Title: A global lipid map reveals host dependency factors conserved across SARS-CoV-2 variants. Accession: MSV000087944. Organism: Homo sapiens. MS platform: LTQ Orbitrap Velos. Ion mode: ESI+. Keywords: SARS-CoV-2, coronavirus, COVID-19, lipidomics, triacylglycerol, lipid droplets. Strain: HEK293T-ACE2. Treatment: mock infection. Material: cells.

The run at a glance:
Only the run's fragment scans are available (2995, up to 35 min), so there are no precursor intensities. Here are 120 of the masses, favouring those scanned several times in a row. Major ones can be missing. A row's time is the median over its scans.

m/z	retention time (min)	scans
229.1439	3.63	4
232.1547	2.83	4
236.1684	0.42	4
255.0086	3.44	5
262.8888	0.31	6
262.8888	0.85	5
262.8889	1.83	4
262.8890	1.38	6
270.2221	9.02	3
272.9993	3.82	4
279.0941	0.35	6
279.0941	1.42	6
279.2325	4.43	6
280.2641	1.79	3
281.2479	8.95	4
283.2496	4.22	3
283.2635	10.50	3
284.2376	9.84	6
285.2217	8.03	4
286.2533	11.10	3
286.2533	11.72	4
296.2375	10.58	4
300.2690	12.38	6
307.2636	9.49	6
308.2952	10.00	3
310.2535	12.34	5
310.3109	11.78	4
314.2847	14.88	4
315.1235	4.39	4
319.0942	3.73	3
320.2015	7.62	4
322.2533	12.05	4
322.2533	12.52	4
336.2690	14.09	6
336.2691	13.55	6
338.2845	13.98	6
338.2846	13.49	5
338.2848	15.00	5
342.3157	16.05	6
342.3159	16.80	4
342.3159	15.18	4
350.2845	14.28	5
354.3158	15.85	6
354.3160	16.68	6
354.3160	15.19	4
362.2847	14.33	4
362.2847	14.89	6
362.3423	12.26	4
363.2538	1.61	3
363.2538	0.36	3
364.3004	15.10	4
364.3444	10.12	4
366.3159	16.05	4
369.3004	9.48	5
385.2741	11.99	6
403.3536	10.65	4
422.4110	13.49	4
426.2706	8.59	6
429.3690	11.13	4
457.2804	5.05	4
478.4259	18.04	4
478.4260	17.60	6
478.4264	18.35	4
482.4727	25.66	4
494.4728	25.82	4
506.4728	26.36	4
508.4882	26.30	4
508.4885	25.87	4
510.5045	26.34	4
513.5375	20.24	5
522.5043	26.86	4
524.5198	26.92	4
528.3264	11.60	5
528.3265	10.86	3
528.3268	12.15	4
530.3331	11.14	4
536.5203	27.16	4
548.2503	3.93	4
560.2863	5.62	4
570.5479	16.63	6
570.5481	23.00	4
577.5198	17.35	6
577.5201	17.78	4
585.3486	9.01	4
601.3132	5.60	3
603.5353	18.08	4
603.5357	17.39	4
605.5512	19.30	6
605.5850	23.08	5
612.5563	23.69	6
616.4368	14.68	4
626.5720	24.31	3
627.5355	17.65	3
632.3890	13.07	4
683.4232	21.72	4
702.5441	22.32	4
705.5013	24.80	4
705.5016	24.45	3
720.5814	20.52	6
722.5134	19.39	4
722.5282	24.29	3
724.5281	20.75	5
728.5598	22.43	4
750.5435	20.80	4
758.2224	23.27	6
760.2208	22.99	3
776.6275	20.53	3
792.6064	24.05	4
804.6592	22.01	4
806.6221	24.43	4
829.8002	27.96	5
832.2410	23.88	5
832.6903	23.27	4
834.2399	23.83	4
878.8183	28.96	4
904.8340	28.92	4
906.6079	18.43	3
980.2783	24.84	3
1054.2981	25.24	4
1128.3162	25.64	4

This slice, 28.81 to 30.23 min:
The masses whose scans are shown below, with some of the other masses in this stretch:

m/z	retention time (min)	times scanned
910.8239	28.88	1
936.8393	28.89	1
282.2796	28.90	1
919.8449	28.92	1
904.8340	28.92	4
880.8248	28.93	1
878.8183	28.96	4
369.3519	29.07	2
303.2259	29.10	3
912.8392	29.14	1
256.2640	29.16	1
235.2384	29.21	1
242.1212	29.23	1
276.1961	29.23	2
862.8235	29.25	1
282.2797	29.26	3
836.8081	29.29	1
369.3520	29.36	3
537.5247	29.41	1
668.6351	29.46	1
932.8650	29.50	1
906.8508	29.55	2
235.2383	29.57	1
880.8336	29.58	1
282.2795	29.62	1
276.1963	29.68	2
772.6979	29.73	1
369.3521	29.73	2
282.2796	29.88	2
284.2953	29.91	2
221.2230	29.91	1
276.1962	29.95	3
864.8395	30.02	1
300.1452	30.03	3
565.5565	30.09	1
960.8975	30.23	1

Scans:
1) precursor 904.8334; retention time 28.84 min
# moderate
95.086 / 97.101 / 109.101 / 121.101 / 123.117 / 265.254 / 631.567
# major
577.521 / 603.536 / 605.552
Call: Lipid: TG 54:2 (C57H106O6, [M+NH4]+). Sum composition; the individual chains are not resolved.
Peak formulas, by exact mass:
631.567 C41H75O4+
605.552 C39H73O4+
603.536 C39H71O4+
577.521 C37H69O4+
265.254 C18H33O+
123.117 C9H15+
121.101 C9H13+
109.101 C8H13+
97.101 C7H13+
95.086 C7H11+

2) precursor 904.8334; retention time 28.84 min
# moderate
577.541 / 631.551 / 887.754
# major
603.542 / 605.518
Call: Ion formula C57H110NO6+; adduct and structure open. A better scan would help confirm this.

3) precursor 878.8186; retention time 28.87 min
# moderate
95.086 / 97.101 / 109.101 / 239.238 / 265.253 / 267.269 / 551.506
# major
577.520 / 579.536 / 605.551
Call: [M+NH4]+ of TG 52:1, C55H104O6 (rule-based lipid annotation). Sum composition; the individual chains are not resolved.
Peak formulas, by exact mass:
605.551 C39H73O4+
579.536 C37H71O4+
577.520 C37H69O4+
551.506 C35H67O4+
267.269 C18H35O+
265.253 C18H33O+
239.238 C16H31O+
109.101 C8H13+
97.101 C7H13+
95.086 C7H11+

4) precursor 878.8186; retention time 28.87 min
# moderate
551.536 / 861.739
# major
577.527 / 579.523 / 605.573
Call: Ion formula C55H108NO6+; adduct and structure open.

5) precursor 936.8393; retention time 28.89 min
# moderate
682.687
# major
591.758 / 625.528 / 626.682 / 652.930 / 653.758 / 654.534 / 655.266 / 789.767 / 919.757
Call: Ion formula probably C61H110NO5+. A better scan would help confirm this.

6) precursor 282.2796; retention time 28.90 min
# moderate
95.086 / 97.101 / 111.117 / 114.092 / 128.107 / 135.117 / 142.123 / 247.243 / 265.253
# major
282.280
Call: Tentatively the lipid FA 18:1 amide (C18H35NO, [M+H]+). (p = 0.61).
Peak formulas, by exact mass:
282.280 C18H36NO+ precursor
265.253 C18H33O+ (NH3 lost)
247.243 C18H31+ (H2O + NH3 lost)
142.123 C8H16NO+ (C10H20 lost)
135.117 C10H15+
128.107 C7H14NO+ (C11H22 lost)
114.092 C6H12NO+ (C12H24 lost)
111.117 C8H15+ (C10H21NO lost)
97.101 C7H13+ (C11H23NO lost)
95.086 C7H11+ (C11H25NO lost)

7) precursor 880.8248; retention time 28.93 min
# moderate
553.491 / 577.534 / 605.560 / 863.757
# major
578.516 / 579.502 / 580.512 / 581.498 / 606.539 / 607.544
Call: Ion formula probably C55H108NO6+. What was isolated is the M+2 isotope of that ion.

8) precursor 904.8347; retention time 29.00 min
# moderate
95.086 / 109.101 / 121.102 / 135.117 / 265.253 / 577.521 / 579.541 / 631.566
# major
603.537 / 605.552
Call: Lipid: TG 54:2 (C57H106O6, [M+NH4]+). Only the total of carbons and double bonds is known.
Peak formulas, by exact mass:
631.566 C41H75O4+
605.552 C39H73O4+
603.537 C39H71O4+
577.521 C37H69O4+
265.253 C18H33O+
135.117 C10H15+
121.102 C9H13+
109.101 C8H13+
95.086 C7H11+

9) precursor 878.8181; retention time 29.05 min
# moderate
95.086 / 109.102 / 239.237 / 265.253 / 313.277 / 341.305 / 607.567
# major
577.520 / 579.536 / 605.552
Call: Level 3: TG 52:1 | C55H104O6 | [M+NH4]+. Sum composition; the individual chains are not resolved.
Peak formulas, by exact mass:
607.567 C39H75O4+
605.552 C39H73O4+
579.536 C37H71O4+
577.520 C37H69O4+
341.305 C21H41O3+
313.277 C22H35N+•
265.253 C18H33O+
239.237 C16H31O+
109.102 C8H13+
95.086 C7H11+

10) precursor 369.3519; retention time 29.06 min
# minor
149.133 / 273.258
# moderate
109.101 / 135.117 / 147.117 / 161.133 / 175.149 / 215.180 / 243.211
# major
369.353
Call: Ion formula C27H45+; adduct and structure open. (p = 1.00). Likely class: Steroids and steroid derivatives.
Peak formulas, by exact mass:
369.353 C27H45+ precursor
273.258 C20H33+ (C7H12 lost)
243.211 C18H27+ (C9H18 lost)
215.180 C16H23+ (C11H22 lost)
175.149 C13H19+ (C14H26 lost)
161.133 C12H17+
149.133 C11H17+
147.117 C11H15+
135.117 C10H15+
109.101 C8H13+

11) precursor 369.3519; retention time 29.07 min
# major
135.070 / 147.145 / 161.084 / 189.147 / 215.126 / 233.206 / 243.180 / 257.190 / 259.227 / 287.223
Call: Ion formula probably C27H45+. A better scan would help confirm this. Some main peaks are unassigned, so the spectrum may be mixed.

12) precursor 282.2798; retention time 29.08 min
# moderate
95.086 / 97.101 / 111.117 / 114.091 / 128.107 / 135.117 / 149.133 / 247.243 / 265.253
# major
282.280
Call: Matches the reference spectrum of FA 18:1 amide: C18H35NO, ion [M+H]+. Double-bond position and branching are not determined. Class: fatty acid amide.
Peak formulas, by exact mass:
282.280 C18H36NO+ precursor
265.253 C18H33O+ (NH3 lost)
247.243 C18H31+ (H2O + NH3 lost)
149.133 C11H17+
135.117 C10H15+
128.107 C7H14NO+ (C11H22 lost)
114.091 C6H12NO+ (C12H24 lost)
111.117 C8H15+ (C10H21NO lost)
97.101 C7H13+ (C11H23NO lost)
95.086 C7H11+ (C11H25NO lost)

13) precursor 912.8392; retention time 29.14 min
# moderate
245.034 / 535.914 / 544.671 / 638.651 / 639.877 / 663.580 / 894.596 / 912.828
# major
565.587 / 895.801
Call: Ion formula probably C59H110NO5+. A better scan would help confirm this.

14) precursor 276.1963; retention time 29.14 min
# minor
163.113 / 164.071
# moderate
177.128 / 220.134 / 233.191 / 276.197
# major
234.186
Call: Ion formula C17H26NO2+; adduct and structure open. (p = 0.99).
Peak formulas, by exact mass:
276.197 C17H26NO2+ precursor
234.186 C15H24NO+ (C2H2O lost)
233.191 C16H25O+ (HNCO lost)
220.134 C13H18NO2+ (C4H8 lost)
177.128 C12H17O+ (C5H9NO lost)
164.071 C9H10NO2+ (C8H16 lost)
163.113 C11H15O+ (C6H11NO lost)

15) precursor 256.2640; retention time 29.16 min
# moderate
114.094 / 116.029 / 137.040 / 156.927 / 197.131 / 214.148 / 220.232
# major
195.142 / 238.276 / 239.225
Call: Ion formula probably C16H34NO+. A better scan would help confirm this. Some main peaks are unassigned, so the spectrum may be mixed.

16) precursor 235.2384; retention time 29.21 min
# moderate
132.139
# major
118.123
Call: Ion formula probably C12H31N2O2+. (p = 0.81).
Peak formulas, by exact mass:
132.139 C7H18NO+ (C5H13NO lost)
118.123 C6H16NO+ (C6H15NO lost)

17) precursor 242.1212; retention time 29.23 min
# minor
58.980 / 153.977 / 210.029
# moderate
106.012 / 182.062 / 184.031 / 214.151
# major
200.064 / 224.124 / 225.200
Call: Ion formula probably C12H20NO2S+. A better scan would help confirm this. Some main peaks are unassigned, so the spectrum may be mixed.

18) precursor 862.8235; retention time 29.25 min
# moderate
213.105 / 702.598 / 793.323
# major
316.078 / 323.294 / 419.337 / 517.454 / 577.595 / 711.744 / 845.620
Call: Ion formula probably C55H108NO5+. A better scan would help confirm this.

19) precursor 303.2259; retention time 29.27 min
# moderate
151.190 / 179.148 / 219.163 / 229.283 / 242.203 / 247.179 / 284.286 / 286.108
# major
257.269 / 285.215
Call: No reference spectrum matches. No confident formula. Losses from the precursor: H2O to 285.215.

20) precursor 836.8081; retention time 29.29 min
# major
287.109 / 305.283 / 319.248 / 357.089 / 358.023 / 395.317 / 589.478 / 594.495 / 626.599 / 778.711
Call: Ion formula probably C53H106NO5+.

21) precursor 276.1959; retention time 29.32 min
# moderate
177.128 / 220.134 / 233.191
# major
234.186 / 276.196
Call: Ion formula C17H26NO2+; adduct and structure open. (p = 0.99).
Peak formulas, by exact mass:
276.196 C17H26NO2+ precursor
234.186 C15H24NO+ (C2H2O lost)
233.191 C16H25O+ (HNCO lost)
220.134 C13H18NO2+ (C4H8 lost)
177.128 C12H17O+ (C5H9NO lost)

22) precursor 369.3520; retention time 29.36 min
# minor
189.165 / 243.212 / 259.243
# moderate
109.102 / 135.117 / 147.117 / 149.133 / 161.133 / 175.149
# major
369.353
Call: Ion formula C27H45+; adduct and structure open. (p = 1.00). Likely class: Steroids and steroid derivatives.
Peak formulas, by exact mass:
369.353 C27H45+ precursor
259.243 C19H31+ (C8H14 lost)
243.212 C18H27+ (C9H18 lost)
189.165 C14H21+ (C13H24 lost)
175.149 C13H19+ (C14H26 lost)
161.133 C12H17+
149.133 C11H17+
147.117 C11H15+
135.117 C10H15+
109.102 C8H13+

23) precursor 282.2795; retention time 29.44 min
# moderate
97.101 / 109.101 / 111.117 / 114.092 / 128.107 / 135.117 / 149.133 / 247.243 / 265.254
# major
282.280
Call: FA 18:1 amide, C18H35NO, [M+H]+ (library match). Double-bond position and branching are not determined. (fatty acid amide).
Peak formulas, by exact mass:
282.280 C18H36NO+ precursor
265.254 C18H33O+ (NH3 lost)
247.243 C18H31+ (H2O + NH3 lost)
149.133 C11H17+
135.117 C10H15+
128.107 C7H14NO+ (C11H22 lost)
114.092 C6H12NO+ (C12H24 lost)
111.117 C8H15+ (C10H21NO lost)
109.101 C8H13+ (C10H23NO lost)
97.101 C7H13+ (C11H23NO lost)

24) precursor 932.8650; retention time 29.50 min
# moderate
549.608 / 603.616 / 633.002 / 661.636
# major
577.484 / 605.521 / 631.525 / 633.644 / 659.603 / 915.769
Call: Ion formula C59H114NO6+; adduct and structure open.

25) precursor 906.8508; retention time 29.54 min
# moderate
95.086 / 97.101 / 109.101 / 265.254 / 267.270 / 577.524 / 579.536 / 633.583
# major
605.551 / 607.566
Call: Level 3: TG 54:1 | C57H108O6 | [M+NH4]+. Sum composition; the individual chains are not resolved.
Peak formulas, by exact mass:
633.583 C41H77O4+
607.566 C39H75O4+
605.551 C39H73O4+
579.536 C37H71O4+
267.270 C18H35O+
265.254 C18H33O+
109.101 C8H13+
97.101 C7H13+
95.086 C7H11+

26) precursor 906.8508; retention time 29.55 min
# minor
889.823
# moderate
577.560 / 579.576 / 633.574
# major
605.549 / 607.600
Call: Ion formula C57H112NO6+; adduct and structure open. A better scan would help confirm this.

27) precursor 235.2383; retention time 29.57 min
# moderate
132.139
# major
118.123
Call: Ion formula probably C12H31N2O2+. (p = 0.81).
Peak formulas, by exact mass:
132.139 C7H18NO+ (C5H13NO lost)
118.123 C6H16NO+ (C6H15NO lost)

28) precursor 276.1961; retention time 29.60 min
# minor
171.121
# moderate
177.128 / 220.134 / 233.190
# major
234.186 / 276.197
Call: Ion formula C17H26NO2+; adduct and structure open. (p = 0.99).
Peak formulas, by exact mass:
276.197 C17H26NO2+ precursor
234.186 C15H24NO+ (C2H2O lost)
233.190 C16H25O+ (HNCO lost)
220.134 C13H18NO2+ (C4H8 lost)
177.128 C12H17O+ (C5H9NO lost)

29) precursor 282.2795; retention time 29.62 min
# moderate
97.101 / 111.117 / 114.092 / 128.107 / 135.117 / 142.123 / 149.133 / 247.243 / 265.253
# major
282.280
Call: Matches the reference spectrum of FA 18:1 amide: C18H35NO, ion [M+H]+. Double-bond position and branching are not determined.
Peak formulas, by exact mass:
282.280 C18H36NO+ precursor
265.253 C18H33O+ (NH3 lost)
247.243 C18H31+ (H2O + NH3 lost)
149.133 C11H17+
142.123 C8H16NO+ (C10H20 lost)
135.117 C10H15+
128.107 C7H14NO+ (C11H22 lost)
114.092 C6H12NO+ (C12H24 lost)
111.117 C8H15+ (C10H21NO lost)
97.101 C7H13+ (C11H23NO lost)

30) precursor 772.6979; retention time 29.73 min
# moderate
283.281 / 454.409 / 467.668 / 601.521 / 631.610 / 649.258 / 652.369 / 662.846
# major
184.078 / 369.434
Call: Ion formula probably C53H90NO2+. A better scan would help confirm this.

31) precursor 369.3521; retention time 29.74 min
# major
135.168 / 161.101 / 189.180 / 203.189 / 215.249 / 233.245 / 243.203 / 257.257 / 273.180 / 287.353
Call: Ion formula C27H45+; adduct and structure open. A better scan would help confirm this. Some main peaks are unassigned, so the spectrum may be mixed.

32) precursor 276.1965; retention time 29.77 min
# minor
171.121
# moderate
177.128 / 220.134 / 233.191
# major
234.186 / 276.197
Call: Ion formula C17H26NO2+; adduct and structure open. (p = 0.99).
Peak formulas, by exact mass:
276.197 C17H26NO2+ precursor
234.186 C15H24NO+ (C2H2O lost)
233.191 C16H25O+ (HNCO lost)
220.134 C13H18NO2+ (C4H8 lost)
177.128 C12H17O+ (C5H9NO lost)

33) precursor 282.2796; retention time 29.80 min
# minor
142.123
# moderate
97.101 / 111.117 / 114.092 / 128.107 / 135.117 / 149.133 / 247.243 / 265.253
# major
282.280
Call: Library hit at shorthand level: FA 18:1 amide | C18H35NO | [M+H]+. The chain is known only by its carbons and double bonds. (fatty acid amide).
Peak formulas, by exact mass:
282.280 C18H36NO+ precursor
265.253 C18H33O+ (NH3 lost)
247.243 C18H31+ (H2O + NH3 lost)
149.133 C11H17+
142.123 C8H16NO+ (C10H20 lost)
135.117 C10H15+
128.107 C7H14NO+ (C11H22 lost)
114.092 C6H12NO+ (C12H24 lost)
111.117 C8H15+ (C10H21NO lost)
97.101 C7H13+ (C11H23NO lost)

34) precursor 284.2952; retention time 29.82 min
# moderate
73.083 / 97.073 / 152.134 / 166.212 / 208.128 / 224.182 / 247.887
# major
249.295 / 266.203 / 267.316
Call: Ion formula probably C18H38NO+. Some main peaks are unassigned, so the spectrum may be mixed.

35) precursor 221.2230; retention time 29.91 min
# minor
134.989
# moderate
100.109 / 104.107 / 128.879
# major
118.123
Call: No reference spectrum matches. No confident formula. Small ions: 118.123 C6H16NO+, 104.107 C5H14NO+. Possible markers: 104.107 (choline).

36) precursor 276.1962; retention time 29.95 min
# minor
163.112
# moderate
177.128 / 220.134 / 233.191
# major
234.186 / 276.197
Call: Ion formula C17H26NO2+; adduct and structure open. (p = 0.99).
Peak formulas, by exact mass:
276.197 C17H26NO2+ precursor
234.186 C15H24NO+ (C2H2O lost)
233.191 C16H25O+ (HNCO lost)
220.134 C13H18NO2+ (C4H8 lost)
177.128 C12H17O+ (C5H9NO lost)
163.112 C11H15O+ (C6H11NO lost)

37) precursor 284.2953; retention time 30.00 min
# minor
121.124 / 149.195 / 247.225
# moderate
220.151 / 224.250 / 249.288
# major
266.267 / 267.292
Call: Ion formula C18H38NO+; adduct and structure open. (p = 0.92)

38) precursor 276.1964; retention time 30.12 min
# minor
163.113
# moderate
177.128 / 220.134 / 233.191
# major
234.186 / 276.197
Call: Ion formula C17H26NO2+; adduct and structure open. (p = 0.99).
Peak formulas, by exact mass:
276.197 C17H26NO2+ precursor
234.186 C15H24NO+ (C2H2O lost)
233.191 C16H25O+ (HNCO lost)
220.134 C13H18NO2+ (C4H8 lost)
177.128 C12H17O+ (C5H9NO lost)
163.113 C11H15O+ (C6H11NO lost)

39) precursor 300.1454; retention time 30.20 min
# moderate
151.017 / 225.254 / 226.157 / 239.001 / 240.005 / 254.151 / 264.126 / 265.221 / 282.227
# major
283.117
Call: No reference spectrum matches. Ranked ion formulas (unconfirmed): C14H22NO6+ 0.13.

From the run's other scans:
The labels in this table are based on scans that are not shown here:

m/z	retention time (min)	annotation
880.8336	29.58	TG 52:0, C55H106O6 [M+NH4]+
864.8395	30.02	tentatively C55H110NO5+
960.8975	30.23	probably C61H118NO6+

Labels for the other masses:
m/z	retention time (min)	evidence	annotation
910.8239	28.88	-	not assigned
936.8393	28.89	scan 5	tentatively C61H110NO5+
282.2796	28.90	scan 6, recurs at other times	tentatively FA 18:1 amide, C18H35NO [M+H]+, usually a lab contaminant (perhaps background, or a peak's tail)
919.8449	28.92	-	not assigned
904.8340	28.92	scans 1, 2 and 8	TG 54:2, C57H106O6 [M+NH4]+
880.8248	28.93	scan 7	perhaps an isotope peak of C55H108NO6+
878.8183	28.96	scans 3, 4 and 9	TG 52:1, C55H104O6 [M+NH4]+
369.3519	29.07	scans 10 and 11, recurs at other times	C27H45+ (perhaps background, or a peak's tail)
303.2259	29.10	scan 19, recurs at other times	not assigned (perhaps background, or a peak's tail)
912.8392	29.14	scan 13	tentatively C59H110NO5+
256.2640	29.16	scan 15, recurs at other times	tentatively C16H34NO+ (the spectrum may be mixed) (perhaps background, or a peak's tail)
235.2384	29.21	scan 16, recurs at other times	tentatively C12H31N2O2+ (perhaps background, or a peak's tail)
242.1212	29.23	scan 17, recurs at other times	tentatively C12H20NO2S+ (the spectrum may be mixed) (perhaps background, or a peak's tail)
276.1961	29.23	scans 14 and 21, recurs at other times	C17H26NO2+ (perhaps background, or a peak's tail)
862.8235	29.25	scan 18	tentatively C55H108NO5+
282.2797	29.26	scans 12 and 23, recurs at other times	putatively FA 18:1 amide, C18H35NO [M+H]+, usually a lab contaminant (perhaps background, or a peak's tail)
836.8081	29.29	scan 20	tentatively C53H106NO5+
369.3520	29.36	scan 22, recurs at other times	C27H45+ (perhaps background, or a peak's tail)
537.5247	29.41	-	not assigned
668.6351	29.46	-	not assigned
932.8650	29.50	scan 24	probably C59H114NO6+
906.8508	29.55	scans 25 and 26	TG 54:1, C57H108O6 [M+NH4]+
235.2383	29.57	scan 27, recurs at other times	tentatively C12H31N2O2+ (perhaps background, or a peak's tail)
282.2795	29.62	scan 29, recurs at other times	putatively FA 18:1 amide, C18H35NO [M+H]+, usually a lab contaminant (perhaps background, or a peak's tail)
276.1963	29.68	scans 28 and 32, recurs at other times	C17H26NO2+ (perhaps background, or a peak's tail)
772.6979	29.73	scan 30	tentatively C53H90NO2+
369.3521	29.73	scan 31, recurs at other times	probably C27H45+ (the spectrum may be mixed) (perhaps background, or a peak's tail)
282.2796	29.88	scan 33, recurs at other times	putatively FA 18:1 amide, C18H35NO [M+H]+, usually a lab contaminant (perhaps background, or a peak's tail)
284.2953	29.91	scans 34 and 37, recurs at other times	tentatively C18H38NO+ (the spectrum may be mixed) (perhaps background, or a peak's tail)
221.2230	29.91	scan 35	not assigned
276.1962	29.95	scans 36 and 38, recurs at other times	C17H26NO2+ (perhaps background, or a peak's tail)
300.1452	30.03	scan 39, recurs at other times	not assigned (perhaps background, or a peak's tail)
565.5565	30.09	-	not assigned